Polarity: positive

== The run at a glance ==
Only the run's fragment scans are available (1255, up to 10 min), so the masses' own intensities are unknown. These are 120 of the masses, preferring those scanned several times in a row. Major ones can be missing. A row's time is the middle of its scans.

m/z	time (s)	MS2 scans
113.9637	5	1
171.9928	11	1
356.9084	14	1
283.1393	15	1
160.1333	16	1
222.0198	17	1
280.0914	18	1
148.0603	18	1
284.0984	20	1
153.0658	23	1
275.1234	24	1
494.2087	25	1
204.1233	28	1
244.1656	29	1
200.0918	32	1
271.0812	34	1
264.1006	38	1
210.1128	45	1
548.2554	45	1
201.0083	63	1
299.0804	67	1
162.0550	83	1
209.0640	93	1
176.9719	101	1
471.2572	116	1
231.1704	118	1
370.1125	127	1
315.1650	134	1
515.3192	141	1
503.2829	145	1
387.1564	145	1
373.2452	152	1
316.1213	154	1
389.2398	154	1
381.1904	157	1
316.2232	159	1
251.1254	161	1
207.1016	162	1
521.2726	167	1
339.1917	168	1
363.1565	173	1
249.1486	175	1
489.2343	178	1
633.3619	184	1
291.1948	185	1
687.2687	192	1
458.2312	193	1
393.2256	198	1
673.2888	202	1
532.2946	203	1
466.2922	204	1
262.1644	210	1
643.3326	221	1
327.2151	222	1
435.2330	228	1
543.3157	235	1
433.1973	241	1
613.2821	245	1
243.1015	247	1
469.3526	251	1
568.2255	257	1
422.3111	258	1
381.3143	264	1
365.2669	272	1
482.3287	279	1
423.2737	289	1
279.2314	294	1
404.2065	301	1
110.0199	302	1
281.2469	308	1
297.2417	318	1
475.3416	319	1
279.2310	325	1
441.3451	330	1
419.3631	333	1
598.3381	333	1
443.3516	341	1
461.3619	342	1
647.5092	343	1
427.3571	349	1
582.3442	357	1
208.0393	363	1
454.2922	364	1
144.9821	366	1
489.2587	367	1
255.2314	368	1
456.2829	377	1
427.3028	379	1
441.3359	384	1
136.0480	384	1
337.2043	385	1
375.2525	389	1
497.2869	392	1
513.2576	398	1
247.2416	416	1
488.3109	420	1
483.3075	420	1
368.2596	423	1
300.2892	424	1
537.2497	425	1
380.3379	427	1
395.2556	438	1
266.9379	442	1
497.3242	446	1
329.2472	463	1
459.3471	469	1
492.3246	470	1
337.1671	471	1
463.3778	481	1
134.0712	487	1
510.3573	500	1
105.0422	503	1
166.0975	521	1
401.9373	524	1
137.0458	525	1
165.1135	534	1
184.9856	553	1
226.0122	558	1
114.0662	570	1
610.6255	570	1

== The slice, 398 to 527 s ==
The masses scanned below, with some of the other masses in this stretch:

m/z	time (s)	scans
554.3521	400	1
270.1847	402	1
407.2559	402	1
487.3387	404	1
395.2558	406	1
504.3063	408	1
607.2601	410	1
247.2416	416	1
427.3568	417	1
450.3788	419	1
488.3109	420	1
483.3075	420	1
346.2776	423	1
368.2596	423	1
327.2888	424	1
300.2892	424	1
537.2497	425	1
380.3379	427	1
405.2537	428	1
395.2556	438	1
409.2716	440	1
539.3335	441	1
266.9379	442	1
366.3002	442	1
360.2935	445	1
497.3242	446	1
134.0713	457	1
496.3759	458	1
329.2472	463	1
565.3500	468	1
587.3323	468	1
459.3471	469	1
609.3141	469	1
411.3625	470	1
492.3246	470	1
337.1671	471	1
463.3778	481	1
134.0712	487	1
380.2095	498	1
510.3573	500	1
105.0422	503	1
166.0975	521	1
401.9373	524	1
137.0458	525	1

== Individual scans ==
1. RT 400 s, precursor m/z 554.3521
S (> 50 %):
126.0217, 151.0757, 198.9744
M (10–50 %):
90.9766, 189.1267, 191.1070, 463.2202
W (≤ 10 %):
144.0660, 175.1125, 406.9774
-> C30H52NO6S+; most likely C30H51NO6S as [M+H]+. No structure assigned. Class: Prenol lipids. This scan alone may not settle the call.
Annotated peaks:
126.0217: C2H8NO3S+
144.0660: C6H10NO3+
151.0757: C9H11O2+
175.1125: C12H15O+
189.1267: C13H17O+
191.1070: C12H15O2+
Candidates for C30H51NO6S [M+H]+, with the chance of each:
Cc1c(O)cc2c(c1C)OC(C)(CCCC(C)CCCC(C)CCCC(C)C(=O)NCCS(=O)(=O)O)CC2 (in silico): 0.17
none of these: 0.83

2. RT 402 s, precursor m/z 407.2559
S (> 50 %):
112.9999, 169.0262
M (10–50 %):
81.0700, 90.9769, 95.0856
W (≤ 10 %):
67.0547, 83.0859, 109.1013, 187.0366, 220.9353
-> C20H40O6P+; most likely C20H39O6P as [M+H]+. No structure assigned.
Annotated peaks:
67.0547: C5H7+
81.0700: C6H9+
83.0859: C6H11+
95.0856: C7H11+
109.1013: C8H13+
112.9999: CH6O4P+
169.0262: C4H10O5P+
187.0366: C4H12O6P+
Candidates, with the chance of each:
CCCCCCCCCCCCCCCC(=O)OCC1COP(=O)(OC)O1 as [M+H]+ (in silico): 0.16
CCCCCCCCCCCCCCCC(=O)OCC(O)COP(=O)(O)OC as [M+H-H2O]+: 0.09
none of these: 0.75

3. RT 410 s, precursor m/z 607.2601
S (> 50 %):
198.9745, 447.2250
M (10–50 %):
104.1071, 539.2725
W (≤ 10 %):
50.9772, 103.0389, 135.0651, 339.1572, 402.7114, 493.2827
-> Small ions: 104.1071 C5H14NO+, 103.0389 C4H7O3+. No formula scored well. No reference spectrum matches.

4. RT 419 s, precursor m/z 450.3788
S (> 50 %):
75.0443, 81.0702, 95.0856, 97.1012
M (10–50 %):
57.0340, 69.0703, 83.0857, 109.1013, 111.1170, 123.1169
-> C24H52NO6+; most likely C24H48O6 as [M+NH4]+. No structure assigned. Class: Fatty Acyls.
Annotated peaks:
57.0340: C3H5O+
69.0703: C5H9+
75.0443: C3H7O2+
81.0702: C6H9+
83.0857: C6H11+
95.0856: C7H11+
97.1012: C7H13+
109.1013: C8H13+
111.1170: C8H15+
123.1169: C9H15+

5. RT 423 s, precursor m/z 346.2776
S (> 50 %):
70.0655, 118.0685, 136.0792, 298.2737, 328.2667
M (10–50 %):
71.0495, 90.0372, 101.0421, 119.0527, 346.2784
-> C19H40NO2S+; most likely C19H39NO2S as [M+H]+. No structure assigned.
Annotated peaks:
70.0655: C4H8N+
71.0495: C4H7O+
90.0372: C3H8NS+
101.0421: C5H9S+
118.0685: C5H12NS+
119.0527: C5H11OS+
136.0792: C5H14NOS+
298.2737: C18H36NO2+
328.2667: C19H38NOS+
346.2784: C19H40NO2S+ (precursor)

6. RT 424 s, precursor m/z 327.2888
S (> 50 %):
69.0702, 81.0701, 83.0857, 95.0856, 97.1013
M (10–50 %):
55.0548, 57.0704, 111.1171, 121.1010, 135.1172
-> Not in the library, but it fragments like FA 18:1 offset by +44.0262 = +C2H4O. That gives C20H38O3 ([M+H]+). Treat the relationship as a lead only.
Annotated peaks:
55.0548: C4H7+
57.0704: C4H9+
69.0702: C5H9+
81.0701: C6H9+
83.0857: C6H11+
95.0856: C7H11+
97.1013: C7H13+
111.1171: C8H15+
121.1010: C9H13+
135.1172: C10H15+

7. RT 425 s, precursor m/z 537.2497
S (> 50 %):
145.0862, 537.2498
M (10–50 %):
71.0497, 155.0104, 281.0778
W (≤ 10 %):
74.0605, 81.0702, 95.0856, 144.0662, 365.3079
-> Small ions: 145.0862 C7H13O3+, 144.0662 C6H10NO3+, 95.0856 C7H11+, 81.0702 C6H9+, 74.0605 C3H8NO+, 71.0497 C4H7O+. No formula scored well. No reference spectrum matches.

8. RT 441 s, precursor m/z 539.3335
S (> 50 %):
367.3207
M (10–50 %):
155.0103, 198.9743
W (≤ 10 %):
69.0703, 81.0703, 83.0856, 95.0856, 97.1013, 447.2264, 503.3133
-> A weak lead: LPG 20:1, C26H51O9P, [M+H]+.
Annotated peaks:
69.0703: C5H9+
81.0703: C6H9+
83.0856: C6H11+
95.0856: C7H11+
97.1013: C7H13+
155.0103: C3H8O5P+
367.3207: C23H43O3+
503.3133: C26H48O7P+

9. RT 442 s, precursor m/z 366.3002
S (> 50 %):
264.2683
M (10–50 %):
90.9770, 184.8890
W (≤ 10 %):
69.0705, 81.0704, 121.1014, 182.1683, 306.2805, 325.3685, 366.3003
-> The ion is C22H40NO3+.
Annotated peaks:
264.2683: C18H34N+
306.2805: C20H36NO+
366.3003: C22H40NO3+ (precursor)

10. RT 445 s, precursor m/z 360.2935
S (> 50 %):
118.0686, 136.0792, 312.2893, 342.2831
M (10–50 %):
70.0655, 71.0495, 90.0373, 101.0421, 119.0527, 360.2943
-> C20H42NO2S+; most likely C20H41NO2S as [M+H]+. No structure assigned.
Annotated peaks:
70.0655: C4H8N+
71.0495: C4H7O+
90.0373: C3H8NS+
101.0421: C5H9S+
118.0686: C5H12NS+
119.0527: C5H11OS+
136.0792: C5H14NOS+
312.2893: C19H38NO2+
342.2831: C20H40NOS+
360.2943: C20H42NO2S+ (precursor)

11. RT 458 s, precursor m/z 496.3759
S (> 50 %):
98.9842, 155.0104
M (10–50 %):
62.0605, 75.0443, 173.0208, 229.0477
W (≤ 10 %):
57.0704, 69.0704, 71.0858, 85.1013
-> Lipid LPE O-20:0 (C25H54NO6P, [M+H]+); chains and positions are not fixed.
Annotated peaks:
57.0704: C4H9+
62.0605: C2H8NO+
69.0704: C5H9+
71.0858: C5H11+
75.0443: C3H7O2+
85.1013: C6H13+
98.9842: H4O4P+
155.0104: C3H8O5P+
173.0208: C3H10O6P+

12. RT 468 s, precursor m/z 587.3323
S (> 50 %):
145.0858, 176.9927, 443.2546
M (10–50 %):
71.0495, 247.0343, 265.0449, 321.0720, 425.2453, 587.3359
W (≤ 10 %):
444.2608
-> Ion formula probably C28H53NaO9P+.
Annotated peaks:
71.0495: C4H7O+
145.0858: C7H13O3+
176.9927: C3H7NaO5P+
247.0343: C7H13NaO6P+
265.0449: C7H15NaO7P+
321.0720: C10H19NaO8P+
587.3359: C28H53NaO9P+ (precursor)

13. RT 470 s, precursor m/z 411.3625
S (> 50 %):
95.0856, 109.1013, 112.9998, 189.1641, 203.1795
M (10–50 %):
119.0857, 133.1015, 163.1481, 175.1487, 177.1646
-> The ion is C29H47O+. Class: Prenol lipids.
Annotated peaks:
95.0856: C7H11+
109.1013: C8H13+
119.0857: C9H11+
133.1015: C10H13+
163.1481: C12H19+
175.1487: C13H19+
177.1646: C13H21+
189.1641: C14H21+
203.1795: C15H23+

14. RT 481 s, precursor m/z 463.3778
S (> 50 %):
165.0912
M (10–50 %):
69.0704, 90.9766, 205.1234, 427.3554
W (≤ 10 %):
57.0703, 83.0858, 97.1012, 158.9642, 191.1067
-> C29H51O4+; most likely C29H50O4 as [M+H]+. No structure assigned. Class: Prenol lipids.
Annotated peaks:
57.0703: C4H9+
69.0704: C5H9+
83.0858: C6H11+
97.1012: C7H13+
165.0912: C10H13O2+
191.1067: C12H15O2+
205.1234: C13H17O2+
427.3554: C29H47O2+
Candidates for C29H50O4 [M+H]+, with the chance of each:
Cc1c(C)c2c(c(C)c1O)CCC(C)(CCCC(C)CCCC(C)(O)CCCC(C)(C)O)O2: 0.45
Cc1c(C)c2c(c(C)c1O)CCC(C)(CCCC(C)CC(O)CC(C)CCCC(C)(C)O)O2: 0.07
CC1=C(C)C(=O)C(CCC(C)(O)CCCC(C)CCCC(C)CCCC(C)CO)=C(C)C1=O: 0.04
none of these: 0.44

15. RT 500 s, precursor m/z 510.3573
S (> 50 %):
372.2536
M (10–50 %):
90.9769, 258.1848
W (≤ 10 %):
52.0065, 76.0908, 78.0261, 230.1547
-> Candidate ion formulas, none certain: C32H48NO4+ 0.66. The first would be C32H47NO4 as [M+H]+. Assuming C32H48NO4+: assigned product ions: 372.2536 C23H34NO3+, 258.1848 C17H24NO+, 230.1547 C15H20NO+. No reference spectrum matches.

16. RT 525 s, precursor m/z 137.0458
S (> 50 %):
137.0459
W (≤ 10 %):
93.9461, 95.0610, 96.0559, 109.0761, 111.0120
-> Ion formula probably C5H5N4O+.

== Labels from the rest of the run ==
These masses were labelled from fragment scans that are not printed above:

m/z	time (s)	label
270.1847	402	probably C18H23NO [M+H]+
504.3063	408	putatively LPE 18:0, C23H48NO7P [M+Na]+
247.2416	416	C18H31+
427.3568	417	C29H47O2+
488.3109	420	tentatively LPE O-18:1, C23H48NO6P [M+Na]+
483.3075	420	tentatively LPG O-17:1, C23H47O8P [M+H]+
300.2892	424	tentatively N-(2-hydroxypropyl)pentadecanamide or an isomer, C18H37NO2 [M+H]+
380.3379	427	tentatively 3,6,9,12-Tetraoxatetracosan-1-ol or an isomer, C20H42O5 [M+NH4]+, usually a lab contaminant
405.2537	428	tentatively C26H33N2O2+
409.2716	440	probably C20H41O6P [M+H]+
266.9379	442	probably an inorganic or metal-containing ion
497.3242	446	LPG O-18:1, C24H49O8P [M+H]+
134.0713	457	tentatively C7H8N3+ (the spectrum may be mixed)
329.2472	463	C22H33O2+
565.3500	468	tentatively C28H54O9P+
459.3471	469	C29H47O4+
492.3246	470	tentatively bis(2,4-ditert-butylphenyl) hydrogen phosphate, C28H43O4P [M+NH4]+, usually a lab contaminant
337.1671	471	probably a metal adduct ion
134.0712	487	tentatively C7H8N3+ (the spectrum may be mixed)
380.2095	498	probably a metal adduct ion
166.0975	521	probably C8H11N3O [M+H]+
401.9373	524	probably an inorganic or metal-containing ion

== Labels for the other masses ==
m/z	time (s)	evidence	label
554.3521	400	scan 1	probably C30H51NO6S [M+H]+
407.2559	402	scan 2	probably C20H39O6P [M+H]+
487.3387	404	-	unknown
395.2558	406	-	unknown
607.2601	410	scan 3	unknown
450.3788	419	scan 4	probably C24H48O6 [M+NH4]+
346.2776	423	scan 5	probably C19H39NO2S [M+H]+
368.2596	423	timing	probably [M+Na]+ of the molecule that gives 346.2776 (C19H39NO2S)
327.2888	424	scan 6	probably C20H38O3 [M+H]+
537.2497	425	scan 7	unknown
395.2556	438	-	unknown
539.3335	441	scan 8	tentatively LPG 20:1, C26H51O9P [M+H]+
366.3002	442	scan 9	C22H40NO3+
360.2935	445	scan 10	probably C20H41NO2S [M+H]+
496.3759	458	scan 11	LPE O-20:0, C25H54NO6P [M+H]+
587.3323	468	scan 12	tentatively C28H53NaO9P+
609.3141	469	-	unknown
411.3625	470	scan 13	C29H47O+
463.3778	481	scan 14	probably C29H50O4 [M+H]+
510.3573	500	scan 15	unknown
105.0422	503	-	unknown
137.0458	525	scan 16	tentatively C5H5N4O+

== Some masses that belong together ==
- At 423 s, 2 masses probably come from one molecule, C19H39NO2S: 346.2776 [M+H]+ and 368.2596 [M+Na]+.